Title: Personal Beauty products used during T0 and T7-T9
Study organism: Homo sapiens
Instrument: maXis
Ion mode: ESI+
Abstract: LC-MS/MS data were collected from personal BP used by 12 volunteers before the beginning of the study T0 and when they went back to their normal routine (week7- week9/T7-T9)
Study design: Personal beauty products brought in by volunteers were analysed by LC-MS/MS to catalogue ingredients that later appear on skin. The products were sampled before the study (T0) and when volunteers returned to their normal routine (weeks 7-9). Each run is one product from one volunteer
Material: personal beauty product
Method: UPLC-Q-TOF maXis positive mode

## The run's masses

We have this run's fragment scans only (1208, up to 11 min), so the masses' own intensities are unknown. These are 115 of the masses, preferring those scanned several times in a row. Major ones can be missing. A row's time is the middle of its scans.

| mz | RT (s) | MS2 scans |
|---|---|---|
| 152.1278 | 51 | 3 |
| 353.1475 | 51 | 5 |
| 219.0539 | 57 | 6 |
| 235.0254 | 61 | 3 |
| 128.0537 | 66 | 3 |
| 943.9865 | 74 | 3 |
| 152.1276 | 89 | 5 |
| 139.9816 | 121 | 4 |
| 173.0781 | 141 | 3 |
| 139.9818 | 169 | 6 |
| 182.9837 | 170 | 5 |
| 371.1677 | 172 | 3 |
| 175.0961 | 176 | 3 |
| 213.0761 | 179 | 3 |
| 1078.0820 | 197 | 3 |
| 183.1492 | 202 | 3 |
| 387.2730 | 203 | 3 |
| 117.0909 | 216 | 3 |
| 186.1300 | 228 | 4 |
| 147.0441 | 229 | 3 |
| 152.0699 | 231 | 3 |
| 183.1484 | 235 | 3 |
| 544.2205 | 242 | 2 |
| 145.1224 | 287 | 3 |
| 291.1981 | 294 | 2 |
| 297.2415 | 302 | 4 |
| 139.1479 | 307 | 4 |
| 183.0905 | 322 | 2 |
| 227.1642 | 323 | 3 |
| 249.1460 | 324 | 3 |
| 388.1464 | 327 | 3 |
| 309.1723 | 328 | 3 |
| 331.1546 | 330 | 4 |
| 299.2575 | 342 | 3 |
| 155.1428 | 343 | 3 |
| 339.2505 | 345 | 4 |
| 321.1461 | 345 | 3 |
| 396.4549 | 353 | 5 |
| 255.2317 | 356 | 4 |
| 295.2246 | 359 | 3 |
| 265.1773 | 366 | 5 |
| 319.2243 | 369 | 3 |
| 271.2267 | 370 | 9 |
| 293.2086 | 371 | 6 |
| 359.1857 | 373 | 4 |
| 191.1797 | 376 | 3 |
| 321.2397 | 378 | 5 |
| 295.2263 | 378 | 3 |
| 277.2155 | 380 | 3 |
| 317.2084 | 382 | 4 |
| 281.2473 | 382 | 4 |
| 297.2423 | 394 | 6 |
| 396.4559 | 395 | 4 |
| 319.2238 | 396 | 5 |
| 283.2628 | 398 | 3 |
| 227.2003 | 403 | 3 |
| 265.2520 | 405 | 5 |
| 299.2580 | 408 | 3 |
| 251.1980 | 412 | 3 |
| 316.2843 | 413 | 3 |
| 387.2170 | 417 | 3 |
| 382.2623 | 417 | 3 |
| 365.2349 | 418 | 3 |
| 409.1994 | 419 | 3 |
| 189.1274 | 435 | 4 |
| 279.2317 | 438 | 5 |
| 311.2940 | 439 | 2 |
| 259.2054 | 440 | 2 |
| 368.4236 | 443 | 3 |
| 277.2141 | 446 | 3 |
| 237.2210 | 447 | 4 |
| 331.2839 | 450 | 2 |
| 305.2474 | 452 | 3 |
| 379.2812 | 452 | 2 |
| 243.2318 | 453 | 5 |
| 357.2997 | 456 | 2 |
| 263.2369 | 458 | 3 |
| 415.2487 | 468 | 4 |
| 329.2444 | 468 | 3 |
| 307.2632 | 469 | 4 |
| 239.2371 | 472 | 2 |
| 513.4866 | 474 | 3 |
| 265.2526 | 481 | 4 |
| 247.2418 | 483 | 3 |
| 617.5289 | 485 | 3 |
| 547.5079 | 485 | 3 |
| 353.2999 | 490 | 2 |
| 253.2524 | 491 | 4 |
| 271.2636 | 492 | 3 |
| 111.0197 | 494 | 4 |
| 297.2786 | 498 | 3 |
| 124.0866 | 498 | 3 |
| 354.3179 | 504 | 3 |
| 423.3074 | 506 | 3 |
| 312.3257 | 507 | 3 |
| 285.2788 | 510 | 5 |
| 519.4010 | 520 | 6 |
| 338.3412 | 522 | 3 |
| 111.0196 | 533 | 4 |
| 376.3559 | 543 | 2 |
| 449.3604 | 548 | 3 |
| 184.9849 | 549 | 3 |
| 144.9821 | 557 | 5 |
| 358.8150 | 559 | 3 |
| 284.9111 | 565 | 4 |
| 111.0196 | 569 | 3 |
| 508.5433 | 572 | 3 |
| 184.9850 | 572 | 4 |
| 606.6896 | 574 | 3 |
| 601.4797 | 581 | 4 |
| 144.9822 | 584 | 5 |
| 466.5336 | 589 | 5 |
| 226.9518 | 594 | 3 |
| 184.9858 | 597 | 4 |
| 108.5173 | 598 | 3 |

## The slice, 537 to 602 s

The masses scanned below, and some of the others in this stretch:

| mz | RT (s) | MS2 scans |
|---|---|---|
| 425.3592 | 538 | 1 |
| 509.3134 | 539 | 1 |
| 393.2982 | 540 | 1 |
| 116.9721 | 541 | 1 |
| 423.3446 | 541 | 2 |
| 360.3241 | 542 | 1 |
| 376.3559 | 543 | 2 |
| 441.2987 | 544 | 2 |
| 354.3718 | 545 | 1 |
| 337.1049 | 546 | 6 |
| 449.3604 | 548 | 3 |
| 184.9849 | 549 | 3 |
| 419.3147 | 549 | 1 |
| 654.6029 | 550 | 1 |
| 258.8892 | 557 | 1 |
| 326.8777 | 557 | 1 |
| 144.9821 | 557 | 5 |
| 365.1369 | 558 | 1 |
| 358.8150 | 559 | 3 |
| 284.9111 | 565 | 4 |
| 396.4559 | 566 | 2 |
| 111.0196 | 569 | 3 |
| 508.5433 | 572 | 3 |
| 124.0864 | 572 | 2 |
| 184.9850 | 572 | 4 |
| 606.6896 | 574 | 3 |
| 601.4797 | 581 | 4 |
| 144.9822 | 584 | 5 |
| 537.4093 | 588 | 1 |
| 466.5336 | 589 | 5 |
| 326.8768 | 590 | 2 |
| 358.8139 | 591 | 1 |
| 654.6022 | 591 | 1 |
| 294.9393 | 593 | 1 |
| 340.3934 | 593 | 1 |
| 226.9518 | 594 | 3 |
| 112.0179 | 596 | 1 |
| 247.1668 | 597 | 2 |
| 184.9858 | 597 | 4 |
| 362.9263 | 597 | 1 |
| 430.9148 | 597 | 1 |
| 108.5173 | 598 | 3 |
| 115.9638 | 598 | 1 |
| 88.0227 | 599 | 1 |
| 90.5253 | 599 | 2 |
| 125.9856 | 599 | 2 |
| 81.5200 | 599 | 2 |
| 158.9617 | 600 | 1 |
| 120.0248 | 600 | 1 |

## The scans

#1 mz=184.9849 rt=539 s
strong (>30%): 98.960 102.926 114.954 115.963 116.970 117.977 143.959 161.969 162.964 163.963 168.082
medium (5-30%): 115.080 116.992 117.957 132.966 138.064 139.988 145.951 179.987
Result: Reads as inorganic or metal-containing ion. This scan alone may not settle the call.

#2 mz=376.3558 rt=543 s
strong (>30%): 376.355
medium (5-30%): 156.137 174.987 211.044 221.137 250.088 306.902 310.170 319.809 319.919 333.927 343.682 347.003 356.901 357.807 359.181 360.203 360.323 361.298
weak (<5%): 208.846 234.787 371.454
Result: Tentative composition C23H47NNaO+. Another ion of the same compound would help confirm this.

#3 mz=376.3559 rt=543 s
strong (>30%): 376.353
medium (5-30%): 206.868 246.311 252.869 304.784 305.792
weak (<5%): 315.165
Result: Tentative composition C23H47NNaO+. Another ion of the same compound would help confirm this.

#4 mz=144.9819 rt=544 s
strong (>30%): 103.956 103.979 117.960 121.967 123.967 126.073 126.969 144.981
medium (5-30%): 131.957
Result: Reads as iron adduct ion (FeC3H7NO2+). This scan alone may not settle the call.

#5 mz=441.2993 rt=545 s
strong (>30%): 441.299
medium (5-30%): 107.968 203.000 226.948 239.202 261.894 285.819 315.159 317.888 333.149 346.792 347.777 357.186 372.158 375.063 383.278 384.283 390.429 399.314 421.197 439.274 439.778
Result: Tentative composition C26H42NaO4+. Another ion of the same compound would help confirm this. Some main peaks are unassigned, so the spectrum may be mixed.

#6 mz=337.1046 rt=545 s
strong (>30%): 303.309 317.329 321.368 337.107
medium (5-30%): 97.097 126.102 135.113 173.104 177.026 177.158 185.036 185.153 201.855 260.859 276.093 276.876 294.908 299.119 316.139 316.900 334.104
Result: Tentative composition C18H18NaO5+. The call may need more than this one scan. Some main peaks are unassigned, so the spectrum may be mixed.

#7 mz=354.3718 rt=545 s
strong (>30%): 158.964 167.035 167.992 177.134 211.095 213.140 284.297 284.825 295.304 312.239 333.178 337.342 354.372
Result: Tentative composition C23H48NO+. This scan alone may not settle the call. Some main peaks are unassigned, so the spectrum may be mixed.

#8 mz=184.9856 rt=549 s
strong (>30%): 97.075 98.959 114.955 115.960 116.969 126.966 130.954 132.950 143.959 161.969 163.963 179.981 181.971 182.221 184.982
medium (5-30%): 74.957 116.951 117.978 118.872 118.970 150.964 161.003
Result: Reads as inorganic or metal-containing ion. This scan alone may not settle the call.

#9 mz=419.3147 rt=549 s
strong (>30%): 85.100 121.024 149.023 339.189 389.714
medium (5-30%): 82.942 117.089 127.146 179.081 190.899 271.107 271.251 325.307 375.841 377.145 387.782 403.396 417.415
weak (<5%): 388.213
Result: Likely formula C26H42O4 ([M+H]+, ion C26H43O4+). Some main peaks are unassigned, so the spectrum may be mixed.

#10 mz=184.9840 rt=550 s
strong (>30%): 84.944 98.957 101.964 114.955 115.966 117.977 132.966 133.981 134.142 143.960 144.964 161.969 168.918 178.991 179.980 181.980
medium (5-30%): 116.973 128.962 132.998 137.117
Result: Reads as inorganic or metal-containing ion. This scan alone may not settle the call.

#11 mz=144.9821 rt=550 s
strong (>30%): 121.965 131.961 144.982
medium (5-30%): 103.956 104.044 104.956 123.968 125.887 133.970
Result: Reads as inorganic or metal-containing ion.

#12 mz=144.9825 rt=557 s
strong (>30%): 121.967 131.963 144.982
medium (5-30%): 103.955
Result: Reads as inorganic or metal-containing ion.

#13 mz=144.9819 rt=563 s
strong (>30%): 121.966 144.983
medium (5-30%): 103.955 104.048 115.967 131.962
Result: Reads as inorganic or metal-containing ion.

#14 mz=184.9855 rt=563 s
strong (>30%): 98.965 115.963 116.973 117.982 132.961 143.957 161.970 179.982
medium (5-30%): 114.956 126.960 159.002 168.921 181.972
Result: Reads as inorganic or metal-containing ion.

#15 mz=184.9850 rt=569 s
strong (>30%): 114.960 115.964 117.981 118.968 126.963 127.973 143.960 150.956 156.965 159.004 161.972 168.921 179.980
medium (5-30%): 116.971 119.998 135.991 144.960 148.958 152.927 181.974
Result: Reads as inorganic or metal-containing ion. This scan alone may not settle the call.

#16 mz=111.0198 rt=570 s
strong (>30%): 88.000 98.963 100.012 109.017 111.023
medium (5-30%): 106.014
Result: Tentative composition C2H8O3P+. This scan alone may not settle the call.

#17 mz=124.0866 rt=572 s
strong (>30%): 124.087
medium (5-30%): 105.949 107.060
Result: Likely formula C6H9N3 ([M+H]+, ion C6H10N3+). This scan alone may not settle the call.
Fragment ions: m/z 124.087 C6H10N3+ precursor; m/z 107.060 C6H7N2+ (NH3 lost)
Candidates for C6H9N3 [M+H]+, with the chance of each: 1-(1-methylimidazol-4-yl)ethenamine, C=C(N)c1cn(C)cn1 (0.07); 2,3,7,7a-tetrahydro-1H-imidazo[4,5-c]pyridine, C1=NC=C2NCNC2C1 (0.05); 3-(1H-imidazol-2-yl)prop-1-en-2-amine, C=C(N)Cc1ncc[nH]1 (0.05); not listed (0.83)

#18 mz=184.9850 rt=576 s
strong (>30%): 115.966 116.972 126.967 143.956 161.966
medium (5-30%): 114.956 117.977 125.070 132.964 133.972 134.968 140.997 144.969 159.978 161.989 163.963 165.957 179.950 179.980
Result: Reads as inorganic or metal-containing ion. This scan alone may not settle the call.

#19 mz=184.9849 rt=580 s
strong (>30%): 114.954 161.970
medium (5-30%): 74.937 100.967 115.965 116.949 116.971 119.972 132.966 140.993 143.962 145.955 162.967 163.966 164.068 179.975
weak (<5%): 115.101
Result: Reads as inorganic or metal-containing ion.

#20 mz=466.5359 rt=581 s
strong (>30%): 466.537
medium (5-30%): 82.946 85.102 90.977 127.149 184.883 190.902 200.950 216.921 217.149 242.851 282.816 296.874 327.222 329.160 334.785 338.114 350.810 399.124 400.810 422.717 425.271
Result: Fragments with one fitting formula: 127.149 C9H19+, 85.102 C6H13+.

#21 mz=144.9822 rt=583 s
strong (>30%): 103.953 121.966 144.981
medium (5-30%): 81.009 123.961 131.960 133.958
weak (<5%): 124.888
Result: Reads as inorganic or metal-containing ion.

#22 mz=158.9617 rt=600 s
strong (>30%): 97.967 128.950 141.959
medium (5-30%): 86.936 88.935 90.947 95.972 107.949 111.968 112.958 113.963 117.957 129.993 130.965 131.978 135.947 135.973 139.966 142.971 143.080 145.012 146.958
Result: Mass differences fit CO to 130.965, CH2O to 128.950.

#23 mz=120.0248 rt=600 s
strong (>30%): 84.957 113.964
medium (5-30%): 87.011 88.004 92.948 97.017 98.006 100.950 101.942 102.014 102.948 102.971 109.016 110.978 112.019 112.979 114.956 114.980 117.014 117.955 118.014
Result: Reads as inorganic or metal-containing ion. This scan alone may not settle the call.

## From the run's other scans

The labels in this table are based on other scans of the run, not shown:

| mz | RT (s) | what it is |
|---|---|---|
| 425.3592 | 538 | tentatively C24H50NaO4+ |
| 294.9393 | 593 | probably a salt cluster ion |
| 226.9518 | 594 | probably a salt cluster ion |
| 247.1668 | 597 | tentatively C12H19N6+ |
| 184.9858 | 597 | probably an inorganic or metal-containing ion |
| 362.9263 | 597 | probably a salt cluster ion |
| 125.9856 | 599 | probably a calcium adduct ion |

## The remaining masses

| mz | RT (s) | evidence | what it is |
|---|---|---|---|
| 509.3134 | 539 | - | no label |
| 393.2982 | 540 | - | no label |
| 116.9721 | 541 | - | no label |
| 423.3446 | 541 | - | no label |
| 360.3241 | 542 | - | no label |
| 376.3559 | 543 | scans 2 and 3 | tentatively C23H47NNaO+ |
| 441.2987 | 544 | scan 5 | tentatively C26H42NaO4+ (the spectrum may be mixed) |
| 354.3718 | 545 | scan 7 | tentatively C23H48NO+ (the spectrum may be mixed) |
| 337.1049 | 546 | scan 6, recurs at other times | tentatively C18H18NaO5+ (the spectrum may be mixed) (perhaps background, or a peak's tail) |
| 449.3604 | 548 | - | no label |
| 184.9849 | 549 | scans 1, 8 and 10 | probably an inorganic or metal-containing ion |
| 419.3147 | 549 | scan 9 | probably C26H42O4 [M+H]+ (the spectrum may be mixed) |
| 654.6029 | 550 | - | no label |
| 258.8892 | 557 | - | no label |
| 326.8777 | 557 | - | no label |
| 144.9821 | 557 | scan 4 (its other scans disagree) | probably an iron adduct ion |
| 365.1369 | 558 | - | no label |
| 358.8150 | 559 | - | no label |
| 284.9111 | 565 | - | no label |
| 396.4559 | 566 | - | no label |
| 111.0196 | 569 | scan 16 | tentatively C2H8O3P+ |
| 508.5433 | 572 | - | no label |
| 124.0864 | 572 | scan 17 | probably C6H9N3 [M+H]+ |
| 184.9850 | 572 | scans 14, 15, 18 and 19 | probably an inorganic or metal-containing ion |
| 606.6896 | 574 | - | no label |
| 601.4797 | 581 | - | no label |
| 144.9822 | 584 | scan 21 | probably an inorganic or metal-containing ion |
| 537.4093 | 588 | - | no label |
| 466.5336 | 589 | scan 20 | no label |
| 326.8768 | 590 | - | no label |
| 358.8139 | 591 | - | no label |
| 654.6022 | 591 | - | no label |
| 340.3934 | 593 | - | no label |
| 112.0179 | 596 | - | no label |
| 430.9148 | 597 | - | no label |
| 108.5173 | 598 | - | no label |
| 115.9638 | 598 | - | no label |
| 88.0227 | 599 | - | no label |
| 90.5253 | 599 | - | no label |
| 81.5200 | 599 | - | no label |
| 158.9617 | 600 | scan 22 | no label |
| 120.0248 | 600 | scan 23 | probably an inorganic or metal-containing ion |